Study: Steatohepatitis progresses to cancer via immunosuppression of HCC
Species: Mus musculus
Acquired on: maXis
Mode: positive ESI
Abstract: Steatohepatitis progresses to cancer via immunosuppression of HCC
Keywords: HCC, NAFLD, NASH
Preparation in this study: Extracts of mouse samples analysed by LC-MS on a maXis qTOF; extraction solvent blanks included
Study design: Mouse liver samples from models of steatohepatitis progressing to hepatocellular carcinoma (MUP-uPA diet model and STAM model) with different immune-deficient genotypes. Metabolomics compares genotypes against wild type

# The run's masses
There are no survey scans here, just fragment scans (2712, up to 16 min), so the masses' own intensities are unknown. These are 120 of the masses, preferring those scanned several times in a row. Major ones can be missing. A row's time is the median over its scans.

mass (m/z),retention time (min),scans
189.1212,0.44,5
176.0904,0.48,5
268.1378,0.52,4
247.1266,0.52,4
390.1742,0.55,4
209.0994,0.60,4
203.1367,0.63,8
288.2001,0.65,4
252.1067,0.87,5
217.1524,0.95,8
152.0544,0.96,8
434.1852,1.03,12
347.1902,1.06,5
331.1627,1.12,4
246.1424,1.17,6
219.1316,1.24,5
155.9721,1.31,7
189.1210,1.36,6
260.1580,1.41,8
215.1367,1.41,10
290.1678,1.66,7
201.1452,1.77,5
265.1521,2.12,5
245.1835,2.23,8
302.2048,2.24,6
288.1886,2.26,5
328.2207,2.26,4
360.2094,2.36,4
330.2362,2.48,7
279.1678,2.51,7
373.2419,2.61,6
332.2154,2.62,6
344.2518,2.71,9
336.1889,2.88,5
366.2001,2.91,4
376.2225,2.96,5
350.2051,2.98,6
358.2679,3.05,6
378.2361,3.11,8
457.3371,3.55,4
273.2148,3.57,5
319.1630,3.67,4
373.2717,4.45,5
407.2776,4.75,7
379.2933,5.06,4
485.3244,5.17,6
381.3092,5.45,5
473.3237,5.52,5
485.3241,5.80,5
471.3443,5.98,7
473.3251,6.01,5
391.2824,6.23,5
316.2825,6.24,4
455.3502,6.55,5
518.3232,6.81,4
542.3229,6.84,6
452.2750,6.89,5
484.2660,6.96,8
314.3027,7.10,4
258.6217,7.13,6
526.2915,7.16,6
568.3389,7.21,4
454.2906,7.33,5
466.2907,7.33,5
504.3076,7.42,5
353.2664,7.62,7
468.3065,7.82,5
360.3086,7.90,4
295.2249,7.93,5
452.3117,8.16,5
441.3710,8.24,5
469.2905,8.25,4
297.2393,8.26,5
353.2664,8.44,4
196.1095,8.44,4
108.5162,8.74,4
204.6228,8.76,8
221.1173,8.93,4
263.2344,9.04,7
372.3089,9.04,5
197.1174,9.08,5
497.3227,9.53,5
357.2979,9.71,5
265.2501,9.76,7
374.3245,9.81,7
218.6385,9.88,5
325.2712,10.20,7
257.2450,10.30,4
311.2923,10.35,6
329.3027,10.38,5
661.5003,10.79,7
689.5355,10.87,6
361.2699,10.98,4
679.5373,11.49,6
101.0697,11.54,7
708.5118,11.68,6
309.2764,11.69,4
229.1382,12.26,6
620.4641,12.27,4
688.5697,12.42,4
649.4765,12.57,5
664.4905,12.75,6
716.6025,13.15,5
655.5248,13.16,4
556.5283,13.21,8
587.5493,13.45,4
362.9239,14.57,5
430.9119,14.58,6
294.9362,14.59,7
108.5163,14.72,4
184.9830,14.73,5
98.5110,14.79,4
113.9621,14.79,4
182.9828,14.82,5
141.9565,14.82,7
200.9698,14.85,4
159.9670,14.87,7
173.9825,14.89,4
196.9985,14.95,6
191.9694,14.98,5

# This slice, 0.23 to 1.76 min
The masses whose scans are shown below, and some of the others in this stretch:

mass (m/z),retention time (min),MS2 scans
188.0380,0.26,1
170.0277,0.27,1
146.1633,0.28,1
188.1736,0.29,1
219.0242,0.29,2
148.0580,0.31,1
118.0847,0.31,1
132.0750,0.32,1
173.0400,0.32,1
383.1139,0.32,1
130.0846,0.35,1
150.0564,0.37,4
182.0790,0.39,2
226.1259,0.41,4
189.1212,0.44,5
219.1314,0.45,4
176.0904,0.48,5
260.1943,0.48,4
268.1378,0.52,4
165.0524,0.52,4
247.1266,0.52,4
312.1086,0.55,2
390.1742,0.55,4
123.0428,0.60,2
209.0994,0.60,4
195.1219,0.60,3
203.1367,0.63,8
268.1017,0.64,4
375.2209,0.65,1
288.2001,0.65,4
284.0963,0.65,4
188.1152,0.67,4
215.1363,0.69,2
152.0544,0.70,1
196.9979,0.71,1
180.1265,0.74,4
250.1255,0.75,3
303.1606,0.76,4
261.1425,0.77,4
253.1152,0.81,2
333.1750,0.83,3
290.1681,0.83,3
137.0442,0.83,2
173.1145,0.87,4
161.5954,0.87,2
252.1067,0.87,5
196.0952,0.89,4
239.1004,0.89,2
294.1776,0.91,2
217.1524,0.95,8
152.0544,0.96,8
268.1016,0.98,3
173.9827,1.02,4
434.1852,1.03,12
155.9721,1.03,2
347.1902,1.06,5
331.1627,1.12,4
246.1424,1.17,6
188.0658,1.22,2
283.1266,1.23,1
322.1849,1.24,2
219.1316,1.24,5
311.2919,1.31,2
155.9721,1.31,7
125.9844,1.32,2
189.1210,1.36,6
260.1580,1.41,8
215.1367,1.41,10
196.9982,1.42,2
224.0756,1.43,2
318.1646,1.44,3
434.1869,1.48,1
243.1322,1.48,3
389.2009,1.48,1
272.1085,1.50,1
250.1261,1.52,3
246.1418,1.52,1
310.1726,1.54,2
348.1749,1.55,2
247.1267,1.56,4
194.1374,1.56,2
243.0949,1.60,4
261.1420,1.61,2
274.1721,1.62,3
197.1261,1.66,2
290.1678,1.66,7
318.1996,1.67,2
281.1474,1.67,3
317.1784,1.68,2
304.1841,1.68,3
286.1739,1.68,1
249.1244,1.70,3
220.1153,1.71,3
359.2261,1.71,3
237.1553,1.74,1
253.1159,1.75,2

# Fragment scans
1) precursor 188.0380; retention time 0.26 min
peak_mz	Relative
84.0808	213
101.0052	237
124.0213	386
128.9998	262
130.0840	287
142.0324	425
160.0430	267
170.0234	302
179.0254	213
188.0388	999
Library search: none. No formula scored well. Neutral losses: CO to 160.0430, CH2O2 to 142.0324, CH2O2 + H2O to 124.0213. Small ions: 84.0808 C5H10N+.

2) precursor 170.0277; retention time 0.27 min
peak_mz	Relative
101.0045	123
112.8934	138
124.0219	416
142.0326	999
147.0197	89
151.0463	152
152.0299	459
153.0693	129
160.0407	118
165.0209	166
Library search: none. No formula scored well. Neutral losses: CO to 142.0326, CH2O2 to 124.0219.

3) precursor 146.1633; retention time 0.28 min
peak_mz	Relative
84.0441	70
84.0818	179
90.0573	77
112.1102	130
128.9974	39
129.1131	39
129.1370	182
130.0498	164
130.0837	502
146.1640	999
The ion is C7H20N3+.

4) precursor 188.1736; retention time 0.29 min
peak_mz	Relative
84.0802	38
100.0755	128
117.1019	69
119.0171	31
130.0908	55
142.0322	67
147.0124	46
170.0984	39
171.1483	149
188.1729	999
Ion formula probably C9H22N3O+.

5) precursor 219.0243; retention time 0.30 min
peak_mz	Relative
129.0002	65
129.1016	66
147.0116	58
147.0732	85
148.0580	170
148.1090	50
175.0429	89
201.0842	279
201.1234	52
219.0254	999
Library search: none. No formula scored well.

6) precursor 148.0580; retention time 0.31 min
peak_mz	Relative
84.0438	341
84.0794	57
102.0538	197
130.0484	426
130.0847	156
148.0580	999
Likely glutamic acid, NC(CCC(=O)O)C(=O)O (C5H9NO4, [M+H]+). Class: Carboxylic acids and derivatives.
Peak formulas, by exact mass: 148.0580 C5H10NO4+ (precursor); 130.0484 C5H8NO3+ (H2O lost); 102.0538 C4H8NO2+ (CH2O2 lost); 84.0438 C4H6NO+ (CH2O2 + H2O lost)
Possible structures for C5H9NO4 [M+H]+ (probability): glutamic acid, NC(CCC(=O)O)C(=O)O, p=77%; other, p=23%

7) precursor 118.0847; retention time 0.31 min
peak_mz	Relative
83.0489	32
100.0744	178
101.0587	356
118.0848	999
The ion is C5H12NO2+. This scan alone may not settle the call.
Peak formulas, by exact mass: 118.0848 C5H12NO2+ (precursor); 101.0587 C5H9O2+ (NH3 lost); 100.0744 C5H10NO+ (H2O lost); 83.0489 C5H7O+ (H2O + NH3 lost)

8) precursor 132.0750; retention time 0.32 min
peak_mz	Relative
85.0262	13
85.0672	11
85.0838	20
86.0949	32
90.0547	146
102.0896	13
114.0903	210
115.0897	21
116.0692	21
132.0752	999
The ion is C4H10N3O2+. This scan alone may not settle the call.

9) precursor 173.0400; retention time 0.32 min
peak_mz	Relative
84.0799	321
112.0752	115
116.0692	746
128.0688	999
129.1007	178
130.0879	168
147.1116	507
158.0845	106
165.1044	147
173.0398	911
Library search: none. No formula scored well.

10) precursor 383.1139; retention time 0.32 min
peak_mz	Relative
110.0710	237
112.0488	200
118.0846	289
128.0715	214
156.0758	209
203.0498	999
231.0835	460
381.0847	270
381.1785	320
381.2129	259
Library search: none. No formula scored well. Neutral losses: C6H12O6 to 203.0498. Small ions: 118.0846 C5H12NO2+.

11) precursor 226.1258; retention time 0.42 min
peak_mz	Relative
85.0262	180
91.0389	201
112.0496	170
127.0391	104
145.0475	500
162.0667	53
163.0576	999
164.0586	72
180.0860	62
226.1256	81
Tentatively Eleutheroside C, CCOC1OC(CO)C(O)C(O)C1O or a related isomer (C8H16O6, [M+NH4]+).
Peak formulas, by exact mass: 226.1256 C8H20NO6+ (precursor); 180.0860 C6H14NO5+ (C2H6O lost); 163.0576 C6H11O5+; 145.0475 C6H9O4+; 127.0391 C6H7O3+; 91.0389 C3H7O3+ (C5H13NO3 lost); 85.0262 C4H5O2+

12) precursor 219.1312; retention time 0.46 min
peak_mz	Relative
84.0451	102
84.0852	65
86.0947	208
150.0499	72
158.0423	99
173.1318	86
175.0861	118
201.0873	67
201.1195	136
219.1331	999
The ion is C9H19N2O4+. This scan alone may not settle the call.

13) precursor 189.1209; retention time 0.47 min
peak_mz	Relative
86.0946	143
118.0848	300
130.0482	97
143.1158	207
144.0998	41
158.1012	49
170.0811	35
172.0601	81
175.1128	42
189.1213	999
Ion C8H17N2O3+, likely [M+H]+ of C8H16N2O3; structure open. Class: Carboxylic acids and derivatives.
Peak formulas, by exact mass: 189.1213 C8H17N2O3+ (precursor); 144.0998 C7H14NO2+ (CH3NO lost); 143.1158 C7H15N2O+ (CH2O2 lost); 130.0482 C5H8NO3+ (C3H9N lost); 118.0848 C5H12NO2+ (C3H5NO lost); 86.0946 C5H12N+ (C3H5NO3 lost)

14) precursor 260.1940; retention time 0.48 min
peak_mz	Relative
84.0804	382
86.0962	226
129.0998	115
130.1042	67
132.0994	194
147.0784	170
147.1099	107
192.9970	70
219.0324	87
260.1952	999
Tentatively Lysyl-Isoleucine, CCC(C)C(NC(=O)C(N)CCCCN)C(=O)O or a related isomer (C12H25N3O3, [M+H]+). Class: Carboxylic acids and derivatives.
Peak formulas, by exact mass: 260.1952 C12H26N3O3+ (precursor); 147.1099 C6H15N2O2+ (C6H11NO lost); 132.0994 C6H14NO2+ (C6H12N2O lost); 129.0998 C6H13N2O+ (C6H13NO2 lost); 86.0962 C5H12N+ (C7H14N2O3 lost); 84.0804 C5H10N+ (C7H16N2O3 lost)

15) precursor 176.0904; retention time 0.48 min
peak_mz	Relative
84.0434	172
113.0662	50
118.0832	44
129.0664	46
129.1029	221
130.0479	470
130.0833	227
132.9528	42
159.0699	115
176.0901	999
Tentatively Poly(gamma-ethyl L-glutamate), CCOC(=O)CCC(N)C(=O)O (C7H13NO4, [M+H]+). This scan alone may not settle the call.
Peak formulas, by exact mass: 176.0901 C7H14NO4+ (precursor); 130.0479 C5H8NO3+ (C2H6O lost); 84.0434 C4H6NO+ (C3H8O3 lost)
Possible structures for C7H13NO4 [M+H]+ (probability): Poly(gamma-ethyl L-glutamate), CCOC(=O)CCC(N)C(=O)O, p=54%; 2-(ethylamino)pentanedioic acid, CCNC(CCC(=O)O)C(=O)O, p=4%; 4-amino-5-ethoxy-5-oxopentanoic acid, CCOC(=O)C(N)CCC(=O)O, p=3%; other, p=39%

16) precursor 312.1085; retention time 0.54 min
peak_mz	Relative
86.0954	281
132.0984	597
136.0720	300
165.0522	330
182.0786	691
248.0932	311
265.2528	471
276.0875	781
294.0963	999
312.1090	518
Ion C11H22NO7S+, likely [M+H]+ of C11H21NO7S; structure open.
Peak formulas, by exact mass: 312.1090 C11H22NO7S+ (precursor); 294.0963 C11H20NO6S+ (H2O lost); 276.0875 C11H18NO5S+ (2 H2O lost); 248.0932 C10H18NO4S+ (CH2O2 + H2O lost); 182.0786 C9H12NO3+; 165.0522 C9H9O3+; 86.0954 C5H12N+

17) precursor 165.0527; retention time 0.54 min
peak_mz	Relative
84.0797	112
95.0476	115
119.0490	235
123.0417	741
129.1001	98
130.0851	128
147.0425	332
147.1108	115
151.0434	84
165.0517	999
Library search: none. No formula scored well. Neutral losses: H2O to 147.0425, C2H2O to 123.0417.

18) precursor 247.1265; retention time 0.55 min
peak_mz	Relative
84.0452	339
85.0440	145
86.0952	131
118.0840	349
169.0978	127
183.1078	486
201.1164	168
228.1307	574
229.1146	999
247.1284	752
Ion formula probably C10H19N2O5+. This scan alone may not settle the call.
Peak formulas, by exact mass: 247.1284 C10H19N2O5+ (precursor); 229.1146 C10H17N2O4+ (H2O lost); 118.0840 C5H12NO2+ (C5H7NO3 lost); 86.0952 C5H12N+ (C5H7NO5 lost); 84.0452 C4H6NO+ (C6H13NO4 lost)

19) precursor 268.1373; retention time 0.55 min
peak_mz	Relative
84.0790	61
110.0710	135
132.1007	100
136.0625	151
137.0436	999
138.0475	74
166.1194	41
Ion formula probably C11H18N5O3+. This scan alone may not settle the call.
Peak formulas, by exact mass: 137.0436 C5H5N4O+ (C6H13NO2 lost); 132.1007 C6H14NO2+ (C5H4N4O lost); 110.0710 C5H8N3+ (C6H10N2O3 lost); 84.0790 C5H10N+ (C6H8N4O3 lost)

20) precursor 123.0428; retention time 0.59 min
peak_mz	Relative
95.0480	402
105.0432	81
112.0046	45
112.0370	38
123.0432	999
Ion formula probably C7H7O2+.
Peak formulas, by exact mass: 123.0432 C7H7O2+ (precursor); 95.0480 C6H7O+ (CO lost)
Possible structures for C7H6O2 [M+H]+ (probability): 4-hydroxybenzaldehyde, O=Cc1ccc(O)cc1, p=36%; other, p=64%

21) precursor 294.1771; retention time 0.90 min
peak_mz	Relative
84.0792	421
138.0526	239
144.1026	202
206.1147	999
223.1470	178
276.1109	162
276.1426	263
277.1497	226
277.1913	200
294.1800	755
Ion formula probably C15H24N3O3+. This scan alone may not settle the call.
Peak formulas, by exact mass: 294.1800 C15H24N3O3+ (precursor); 277.1497 C15H21N2O3+ (NH3 lost); 206.1147 C12H16NO2+ (C3H8N2O lost); 138.0526 C7H8NO2+ (C8H16N2O lost); 84.0792 C5H10N+
Possible structures for C15H23N3O3 [M+H]+ (probability): Lysylphenylalanine, NCCCCC(N)C(=O)NC(Cc1ccccc1)C(=O)O, p=17%; phenylalanyllysine, NCCCCC(NC(=O)C(N)Cc1ccccc1)C(=O)O, p=4%; other, p=79%

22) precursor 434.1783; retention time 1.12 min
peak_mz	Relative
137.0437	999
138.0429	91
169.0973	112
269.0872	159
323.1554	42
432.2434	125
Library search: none. No formula scored well.

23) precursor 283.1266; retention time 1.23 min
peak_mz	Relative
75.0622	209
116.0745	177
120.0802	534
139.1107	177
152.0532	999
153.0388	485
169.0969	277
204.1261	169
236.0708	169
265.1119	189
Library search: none. No formula scored well. Small ions: 120.0802 C8H10N+.

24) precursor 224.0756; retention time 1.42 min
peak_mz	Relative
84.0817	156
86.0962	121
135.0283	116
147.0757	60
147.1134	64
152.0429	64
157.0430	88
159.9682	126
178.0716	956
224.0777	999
Ion C8H10N5O3+, likely [M+H]+ of C8H9N5O3; structure open. This scan alone may not settle the call.
Peak formulas, by exact mass: 224.0777 C8H10N5O3+ (precursor); 178.0716 C7H8N5O+ (CH2O2 lost); 152.0429 C6H6N3O2+ (C2H4N2O lost); 135.0283 C5H3N4O+ (C3H7NO2 lost)
Possible structures for C8H9N5O3 [M+H]+ (probability): 2-[(6-oxo-1,7-dihydropurin-2-yl)amino]propanoic acid, CC(Nc1nc2nc[nH]c2c(=O)[nH]1)C(=O)O, p=37%; other, p=63%

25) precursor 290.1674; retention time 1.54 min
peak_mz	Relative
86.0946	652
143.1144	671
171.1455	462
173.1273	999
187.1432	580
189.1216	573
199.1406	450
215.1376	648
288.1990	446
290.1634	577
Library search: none. No formula scored well. Small ions: 86.0946 C5H12N+.

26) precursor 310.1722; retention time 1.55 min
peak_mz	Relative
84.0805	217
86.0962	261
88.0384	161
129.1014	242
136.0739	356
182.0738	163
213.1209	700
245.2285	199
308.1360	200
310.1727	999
Tentatively Pro-Pro-Pro, O=C(O)C1CCCN1C(=O)C1CCCN1C(=O)C1CCCN1 or a related isomer (C15H23N3O4, [M+H]+). This scan alone may not settle the call.
Peak formulas, by exact mass: 310.1727 C15H24N3O4+ (precursor); 213.1209 C10H17N2O3+ (C5H7NO lost); 136.0739 C8H10NO+ (C7H14N2O3 lost); 129.1014 C6H13N2O+ (C9H11NO3 lost); 88.0384 C3H6NO2+; 86.0962 C5H12N+; 84.0805 C5H10N+

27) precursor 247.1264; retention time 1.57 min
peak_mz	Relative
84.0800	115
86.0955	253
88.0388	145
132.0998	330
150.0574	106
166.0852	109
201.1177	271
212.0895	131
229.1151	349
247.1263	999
Tentatively aspartylleucine, CC(C)CC(NC(=O)C(N)CC(=O)O)C(=O)O or a related isomer (C10H18N2O5, [M+H]+).
Peak formulas, by exact mass: 247.1263 C10H19N2O5+ (precursor); 229.1151 C10H17N2O4+ (H2O lost); 212.0895 C10H14NO4+ (H2O + NH3 lost); 166.0852 C9H12NO2+; 132.0998 C6H14NO2+ (C4H5NO3 lost); 88.0388 C3H6NO2+ (C7H13NO3 lost); 86.0955 C5H12N+ (C5H7NO5 lost); 84.0800 C5H10N+ (C5H9NO5 lost)

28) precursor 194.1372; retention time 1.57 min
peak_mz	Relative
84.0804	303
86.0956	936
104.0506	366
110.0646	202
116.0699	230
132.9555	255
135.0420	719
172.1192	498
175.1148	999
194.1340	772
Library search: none. No formula scored well. Small ions: 86.0956 C5H12N+.

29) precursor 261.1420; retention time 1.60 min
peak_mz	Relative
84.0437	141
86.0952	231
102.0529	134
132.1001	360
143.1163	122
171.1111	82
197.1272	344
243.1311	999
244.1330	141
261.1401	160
Ion C11H21N2O5+, likely [M+H]+ of C11H20N2O5; structure open. Class: Carboxylic acids and derivatives. This scan alone may not settle the call.
Peak formulas, by exact mass: 261.1401 C11H21N2O5+ (precursor); 243.1311 C11H19N2O4+ (H2O lost); 197.1272 C10H17N2O2+ (CH2O2 + H2O lost); 171.1111 C8H15N2O2+ (C3H6O3 lost); 143.1163 C7H15N2O+ (C4H6O4 lost); 132.1001 C6H14NO2+ (C5H7NO3 lost); 102.0529 C4H8NO2+ (C7H13NO3 lost); 86.0952 C5H12N+ (C6H9NO5 lost); 84.0437 C4H6NO+ (C7H15NO4 lost)
Possible structures for C11H20N2O5 [M+H]+ (probability): Glu-Leu, CC(C)CC(NC(=O)C(N)CCC(=O)O)C(=O)O, p=5%; glutamylisoleucine, CCC(C)C(NC(=O)C(N)CCC(=O)O)C(=O)O, p=4%; gamma-Glutamylleucine, CC(C)CC(NC(=O)CCC(N)C(=O)O)C(=O)O, p=4%; other, p=87%

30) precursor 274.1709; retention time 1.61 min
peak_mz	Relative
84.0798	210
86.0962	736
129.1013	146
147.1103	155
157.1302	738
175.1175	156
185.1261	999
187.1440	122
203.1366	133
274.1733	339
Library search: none. No formula scored well. Small ions: 147.1103 C6H15N2O2+, 86.0962 C5H12N+.

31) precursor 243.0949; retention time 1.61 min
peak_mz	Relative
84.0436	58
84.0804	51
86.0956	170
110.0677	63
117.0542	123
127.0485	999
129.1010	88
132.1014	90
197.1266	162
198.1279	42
Likely Thymidine, Cc1cn(C2CC(O)C(CO)O2)c(=O)[nH]c1=O (C10H14N2O5, [M+H]+).
Peak formulas, by exact mass: 129.1010 C6H13N2O+ (C4H2O4 lost); 127.0485 C5H7N2O2+ (C5H8O3 lost); 117.0542 C5H9O3+ (C5H6N2O2 lost); 86.0956 C5H12N+ (C5H3NO5 lost); 84.0804 C5H10N+ (C5H5NO5 lost); 84.0436 C4H6NO+ (C6H9NO4 lost)
Possible structures for C10H14N2O5 [M+H]+ (probability): Thymidine, Cc1cn(C2CC(O)C(CO)O2)c(=O)[nH]c1=O, p=75%; CC=C1C(=O)NC(=O)N1C1CC(O)C(CO)O1, p=4%; other, p=21%

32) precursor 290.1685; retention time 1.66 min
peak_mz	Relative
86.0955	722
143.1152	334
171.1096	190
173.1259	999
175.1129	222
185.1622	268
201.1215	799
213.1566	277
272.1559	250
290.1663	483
Ion C12H24N3O5+, likely [M+H]+ of C12H23N3O5; structure open.
Peak formulas, by exact mass: 290.1663 C12H24N3O5+ (precursor); 272.1559 C12H22N3O4+ (H2O lost); 213.1566 C11H21N2O2+ (CH3NO3 lost); 201.1215 C9H17N2O3+ (C3H7NO2 lost); 185.1622 C10H21N2O+ (C2H3NO4 lost); 173.1259 C8H17N2O2+ (C4H7NO3 lost); 171.1096 C8H15N2O2+ (C4H9NO3 lost); 143.1152 C7H15N2O+ (C5H9NO4 lost); 86.0955 C5H12N+

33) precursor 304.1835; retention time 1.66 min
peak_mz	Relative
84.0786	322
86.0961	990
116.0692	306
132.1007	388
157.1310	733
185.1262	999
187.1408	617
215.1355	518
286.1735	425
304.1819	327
Ion C13H26N3O5+, likely [M+H]+ of C13H25N3O5; structure open.
Peak formulas, by exact mass: 304.1819 C13H26N3O5+ (precursor); 286.1735 C13H24N3O4+ (H2O lost); 215.1355 C10H19N2O3+ (C3H7NO2 lost); 187.1408 C9H19N2O2+ (C4H7NO3 lost); 185.1262 C9H17N2O2+ (C4H9NO3 lost); 157.1310 C8H17N2O+ (C5H9NO4 lost); 132.1007 C6H14NO2+ (C7H12N2O3 lost); 116.0692 C5H10NO2+ (C8H16N2O3 lost); 86.0961 C5H12N+; 84.0786 C5H10N+

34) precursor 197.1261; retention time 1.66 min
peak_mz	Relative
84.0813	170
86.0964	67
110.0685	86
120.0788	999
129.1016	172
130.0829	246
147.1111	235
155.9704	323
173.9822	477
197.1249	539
The ion is C10H17N2O2+. This scan alone may not settle the call.
Peak formulas, by exact mass: 197.1249 C10H17N2O2+ (precursor); 147.1111 C6H15N2O2+ (C4H2 lost); 129.1016 C6H13N2O+ (C4H4O lost); 120.0788 C8H10N+ (C2H7NO2 lost); 86.0964 C5H12N+ (C5H5NO2 lost); 84.0813 C5H10N+ (C5H7NO2 lost)

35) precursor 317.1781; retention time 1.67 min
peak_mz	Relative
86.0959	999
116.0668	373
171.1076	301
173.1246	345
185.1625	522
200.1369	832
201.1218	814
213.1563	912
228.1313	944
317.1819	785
Ion C13H25N4O5+, likely [M+H]+ of C13H24N4O5; structure open. This scan alone may not settle the call.
Peak formulas, by exact mass: 317.1819 C13H25N4O5+ (precursor); 228.1313 C10H18N3O3+ (C3H7NO2 lost); 213.1563 C11H21N2O2+ (C2H4N2O3 lost); 201.1218 C9H17N2O3+ (C4H8N2O2 lost); 200.1369 C9H18N3O2+ (C4H7NO3 lost); 185.1625 C10H21N2O+ (C3H4N2O4 lost); 86.0959 C5H12N+

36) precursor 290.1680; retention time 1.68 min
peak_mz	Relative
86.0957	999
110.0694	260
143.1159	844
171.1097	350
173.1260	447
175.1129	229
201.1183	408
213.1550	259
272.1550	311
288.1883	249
Ion C12H24N3O5+, likely [M+H]+ of C12H23N3O5; structure open.
Peak formulas, by exact mass: 173.1260 C8H17N2O2+ (C4H7NO3 lost); 171.1097 C8H15N2O2+ (C4H9NO3 lost); 143.1159 C7H15N2O+ (C5H9NO4 lost); 110.0694 C5H8N3+ (C7H16O5 lost); 86.0957 C5H12N+

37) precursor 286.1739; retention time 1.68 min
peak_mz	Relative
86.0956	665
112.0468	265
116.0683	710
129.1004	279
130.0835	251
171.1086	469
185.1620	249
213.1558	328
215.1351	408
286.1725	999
Ion C13H24N3O4+, likely [M+H]+ of C13H23N3O4; structure open. This scan alone may not settle the call.
Peak formulas, by exact mass: 286.1725 C13H24N3O4+ (precursor); 215.1351 C10H19N2O3+ (C3H5NO lost); 213.1558 C11H21N2O2+ (C2H3NO2 lost); 185.1620 C10H21N2O+ (C3H3NO3 lost); 130.0835 C6H12NO2+ (C7H12N2O2 lost); 129.1004 C6H13N2O+ (C7H11NO3 lost); 116.0683 C5H10NO2+ (C8H14N2O2 lost); 86.0956 C5H12N+

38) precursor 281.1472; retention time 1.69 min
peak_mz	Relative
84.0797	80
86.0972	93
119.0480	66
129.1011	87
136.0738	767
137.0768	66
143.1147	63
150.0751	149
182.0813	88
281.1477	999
[M+H]+ of C14H20N2O4; probably Tyrosyl-Valine, CC(C)C(NC(=O)C(N)Cc1ccc(O)cc1)C(=O)O or a near isomer.
Peak formulas, by exact mass: 150.0751 C5H12NO4+ (C9H9N lost); 136.0738 C8H10NO+ (C6H11NO3 lost); 129.1011 C6H13N2O+ (C8H8O3 lost); 119.0480 C8H7O+ (C6H14N2O3 lost); 86.0972 C5H12N+ (C9H9NO4 lost); 84.0797 C5H10N+ (C9H11NO4 lost)

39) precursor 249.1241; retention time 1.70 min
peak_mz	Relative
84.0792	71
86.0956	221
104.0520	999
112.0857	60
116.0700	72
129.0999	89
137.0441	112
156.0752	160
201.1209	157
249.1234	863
Tentatively met-val, CSCCC(N)C(=O)NC(C(=O)O)C(C)C or a related isomer (C10H20N2O3S, [M+H]+).
Peak formulas, by exact mass: 249.1234 C10H21N2O3S+ (precursor); 201.1209 C9H17N2O3+ (CH4S lost); 129.0999 C6H13N2O+ (C4H8O2S lost); 116.0700 C5H10NO2+ (C5H11NOS lost); 104.0520 C4H10NS+ (C6H11NO3 lost); 86.0956 C5H12N+ (C5H9NO3S lost); 84.0792 C5H10N+ (C5H11NO3S lost)

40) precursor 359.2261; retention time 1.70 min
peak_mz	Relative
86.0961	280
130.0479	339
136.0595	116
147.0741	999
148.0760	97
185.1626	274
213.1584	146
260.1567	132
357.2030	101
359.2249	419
Ion C16H31N4O5+, likely [M+H]+ of C16H30N4O5; structure open. Class: Polypeptides.
Peak formulas, by exact mass: 359.2249 C16H31N4O5+ (precursor); 260.1567 C11H22N3O4+ (C5H9NO lost); 213.1584 C11H21N2O2+ (C5H10N2O3 lost); 185.1626 C10H21N2O+ (C6H10N2O4 lost); 147.0741 C5H11N2O3+; 136.0595 C4H10NO4+; 130.0479 C5H8NO3+; 86.0961 C5H12N+

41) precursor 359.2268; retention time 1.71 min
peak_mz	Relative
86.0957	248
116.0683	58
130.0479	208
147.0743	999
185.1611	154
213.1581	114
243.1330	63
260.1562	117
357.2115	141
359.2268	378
Ion C16H31N4O5+, likely [M+H]+ of C16H30N4O5; structure open.
Peak formulas, by exact mass: 359.2268 C16H31N4O5+ (precursor); 260.1562 C11H22N3O4+ (C5H9NO lost); 243.1330 C11H19N2O4+ (C5H12N2O lost); 213.1581 C11H21N2O2+ (C5H10N2O3 lost); 147.0743 C5H11N2O3+; 130.0479 C5H8NO3+; 86.0957 C5H12N+

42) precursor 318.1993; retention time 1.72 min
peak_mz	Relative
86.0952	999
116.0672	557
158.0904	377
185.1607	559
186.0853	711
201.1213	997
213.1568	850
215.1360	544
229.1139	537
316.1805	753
Ion formula probably C14H28N3O5+. This scan alone may not settle the call.
Peak formulas, by exact mass: 229.1139 C10H17N2O4+ (C4H11NO lost); 215.1360 C10H19N2O3+ (C4H9NO2 lost); 213.1568 C11H21N2O2+ (C3H7NO3 lost); 201.1213 C9H17N2O3+ (C5H11NO2 lost); 186.0853 C7H12N3O3+ (C7H16O2 lost); 158.0904 C6H12N3O2+ (C8H16O3 lost); 86.0952 C5H12N+
Possible structures for C14H27N3O5 [M+H]+ (probability): Val-Leu-Ser, CC(C)CC(NC(=O)C(N)C(C)C)C(=O)NC(CO)C(=O)O, p=10%; Val-Ile-Ser, CCC(C)C(NC(=O)C(N)C(C)C)C(=O)NC(CO)C(=O)O, p=8%; Leu-Val-Ser, CC(C)CC(N)C(=O)NC(C(=O)NC(CO)C(=O)O)C(C)C, p=7%; Ile-Val-Ser, CCC(C)C(N)C(=O)NC(C(=O)NC(CO)C(=O)O)C(C)C, p=6%; Ile-Ser-Val, CCC(C)C(N)C(=O)NC(CO)C(=O)NC(C(=O)O)C(C)C, p=4%; other, p=65%

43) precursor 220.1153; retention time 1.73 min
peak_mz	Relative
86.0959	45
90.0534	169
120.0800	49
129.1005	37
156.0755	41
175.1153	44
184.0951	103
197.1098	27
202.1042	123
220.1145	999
Ion formula probably C9H18NO5+.
Peak formulas, by exact mass: 220.1145 C9H18NO5+ (precursor); 202.1042 C9H16NO4+ (H2O lost); 184.0951 C9H14NO3+ (2 H2O lost); 120.0800 C8H10N+; 90.0534 C3H8NO2+ (C6H10O3 lost); 86.0959 C5H12N+ (C4H6O5 lost)
Possible structures for C9H17NO5 [M+H]+ (probability): pantothenic acid, CC(C)(CO)C(O)C(=O)NCCC(=O)O, p=35%; other, p=65%

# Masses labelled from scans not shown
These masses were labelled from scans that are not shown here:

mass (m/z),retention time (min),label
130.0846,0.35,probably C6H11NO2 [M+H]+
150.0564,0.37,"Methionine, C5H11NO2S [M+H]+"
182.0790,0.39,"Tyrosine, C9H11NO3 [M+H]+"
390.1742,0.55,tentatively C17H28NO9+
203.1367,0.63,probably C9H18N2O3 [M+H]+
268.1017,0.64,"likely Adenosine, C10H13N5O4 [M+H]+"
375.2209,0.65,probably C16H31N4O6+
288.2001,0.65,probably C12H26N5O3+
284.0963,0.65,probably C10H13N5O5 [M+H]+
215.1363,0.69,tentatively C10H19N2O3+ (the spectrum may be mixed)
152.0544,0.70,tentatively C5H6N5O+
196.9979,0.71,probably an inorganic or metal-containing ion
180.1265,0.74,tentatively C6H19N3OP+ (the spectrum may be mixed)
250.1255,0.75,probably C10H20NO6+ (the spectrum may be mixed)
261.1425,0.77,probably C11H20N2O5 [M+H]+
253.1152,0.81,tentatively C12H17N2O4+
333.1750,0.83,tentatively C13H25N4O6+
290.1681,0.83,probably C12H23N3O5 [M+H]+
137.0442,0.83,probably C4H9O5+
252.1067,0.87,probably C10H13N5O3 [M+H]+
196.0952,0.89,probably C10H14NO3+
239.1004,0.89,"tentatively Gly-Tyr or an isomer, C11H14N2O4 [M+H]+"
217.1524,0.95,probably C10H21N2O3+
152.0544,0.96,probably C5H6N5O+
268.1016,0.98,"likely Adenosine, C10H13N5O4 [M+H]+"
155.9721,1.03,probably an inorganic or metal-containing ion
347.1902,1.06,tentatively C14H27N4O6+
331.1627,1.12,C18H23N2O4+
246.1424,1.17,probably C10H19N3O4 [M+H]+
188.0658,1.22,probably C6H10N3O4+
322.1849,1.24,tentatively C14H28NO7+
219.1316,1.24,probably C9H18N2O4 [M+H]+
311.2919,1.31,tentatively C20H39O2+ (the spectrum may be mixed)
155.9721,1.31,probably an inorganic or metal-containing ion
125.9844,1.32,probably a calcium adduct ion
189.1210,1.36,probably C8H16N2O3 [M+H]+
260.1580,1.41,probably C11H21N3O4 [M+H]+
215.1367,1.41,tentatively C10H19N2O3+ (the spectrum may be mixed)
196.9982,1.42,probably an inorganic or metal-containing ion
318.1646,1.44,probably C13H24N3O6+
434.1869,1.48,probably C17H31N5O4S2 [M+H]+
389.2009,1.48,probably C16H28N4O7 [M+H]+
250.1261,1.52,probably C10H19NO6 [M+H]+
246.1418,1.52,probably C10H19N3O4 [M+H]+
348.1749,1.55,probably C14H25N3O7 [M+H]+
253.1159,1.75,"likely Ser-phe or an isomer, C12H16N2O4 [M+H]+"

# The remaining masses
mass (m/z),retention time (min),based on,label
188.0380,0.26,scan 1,not assigned
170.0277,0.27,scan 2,not assigned
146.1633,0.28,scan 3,probably C7H20N3+
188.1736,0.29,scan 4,tentatively C9H22N3O+
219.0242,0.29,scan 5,not assigned
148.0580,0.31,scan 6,"likely glutamic acid, C5H9NO4 [M+H]+"
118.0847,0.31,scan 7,probably C5H12NO2+
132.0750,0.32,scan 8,probably C4H10N3O2+
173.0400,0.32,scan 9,not assigned
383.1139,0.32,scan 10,not assigned
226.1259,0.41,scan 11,"tentatively Eleutheroside C or an isomer, C8H16O6 [M+NH4]+"
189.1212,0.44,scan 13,probably C8H16N2O3 [M+H]+
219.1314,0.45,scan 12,probably C9H19N2O4+
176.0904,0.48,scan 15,"tentatively Poly(gamma-ethyl L-glutamate), C7H13NO4 [M+H]+"
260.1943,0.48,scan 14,"tentatively Lysyl-Isoleucine or an isomer, C12H25N3O3 [M+H]+"
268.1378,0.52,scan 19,tentatively C11H18N5O3+
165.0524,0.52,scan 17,not assigned
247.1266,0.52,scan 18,tentatively C10H19N2O5+
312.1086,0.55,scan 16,probably C11H21NO7S [M+H]+
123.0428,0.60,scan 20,tentatively C7H7O2+
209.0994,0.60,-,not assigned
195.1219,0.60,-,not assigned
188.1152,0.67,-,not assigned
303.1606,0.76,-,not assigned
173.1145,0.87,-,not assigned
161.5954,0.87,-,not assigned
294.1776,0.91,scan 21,tentatively C15H24N3O3+
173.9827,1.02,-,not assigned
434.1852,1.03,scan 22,not assigned
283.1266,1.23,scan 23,not assigned
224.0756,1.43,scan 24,probably C8H9N5O3 [M+H]+
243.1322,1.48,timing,probably [M+H-NH3]+ of the molecule that gives 260.1580 (C11H21N3O4)
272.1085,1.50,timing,probably [M+Na]+ of the molecule that gives 250.1261 (C10H19NO6)
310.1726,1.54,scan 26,"tentatively Pro-Pro-Pro or an isomer, C15H23N3O4 [M+H]+"
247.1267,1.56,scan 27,"tentatively aspartylleucine or an isomer, C10H18N2O5 [M+H]+"
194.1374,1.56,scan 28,not assigned
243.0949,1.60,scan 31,"likely Thymidine, C10H14N2O5 [M+H]+"
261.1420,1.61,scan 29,probably C11H20N2O5 [M+H]+
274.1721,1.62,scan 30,not assigned
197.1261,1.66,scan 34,probably C10H17N2O2+
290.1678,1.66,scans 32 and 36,probably C12H23N3O5 [M+H]+
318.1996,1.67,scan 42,tentatively C14H28N3O5+
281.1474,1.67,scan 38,"likely Tyrosyl-Valine or an isomer, C14H20N2O4 [M+H]+"
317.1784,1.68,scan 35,probably C13H24N4O5 [M+H]+
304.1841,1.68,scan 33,probably C13H25N3O5 [M+H]+
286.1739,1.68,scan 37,probably C13H23N3O4 [M+H]+
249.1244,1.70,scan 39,"tentatively met-val or an isomer, C10H20N2O3S [M+H]+"
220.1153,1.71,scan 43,tentatively C9H18NO5+
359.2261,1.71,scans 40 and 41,probably C16H30N4O5 [M+H]+
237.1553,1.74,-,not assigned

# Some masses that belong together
- At 1.41 min, 2 masses probably come from one molecule, C11H21N3O4: 260.1580 [M+H]+ and 243.1322 [M+H-NH3]+.
- At 1.52 min, 2 masses probably come from one molecule, C10H19NO6: 250.1261 [M+H]+ and 272.1085 [M+Na]+.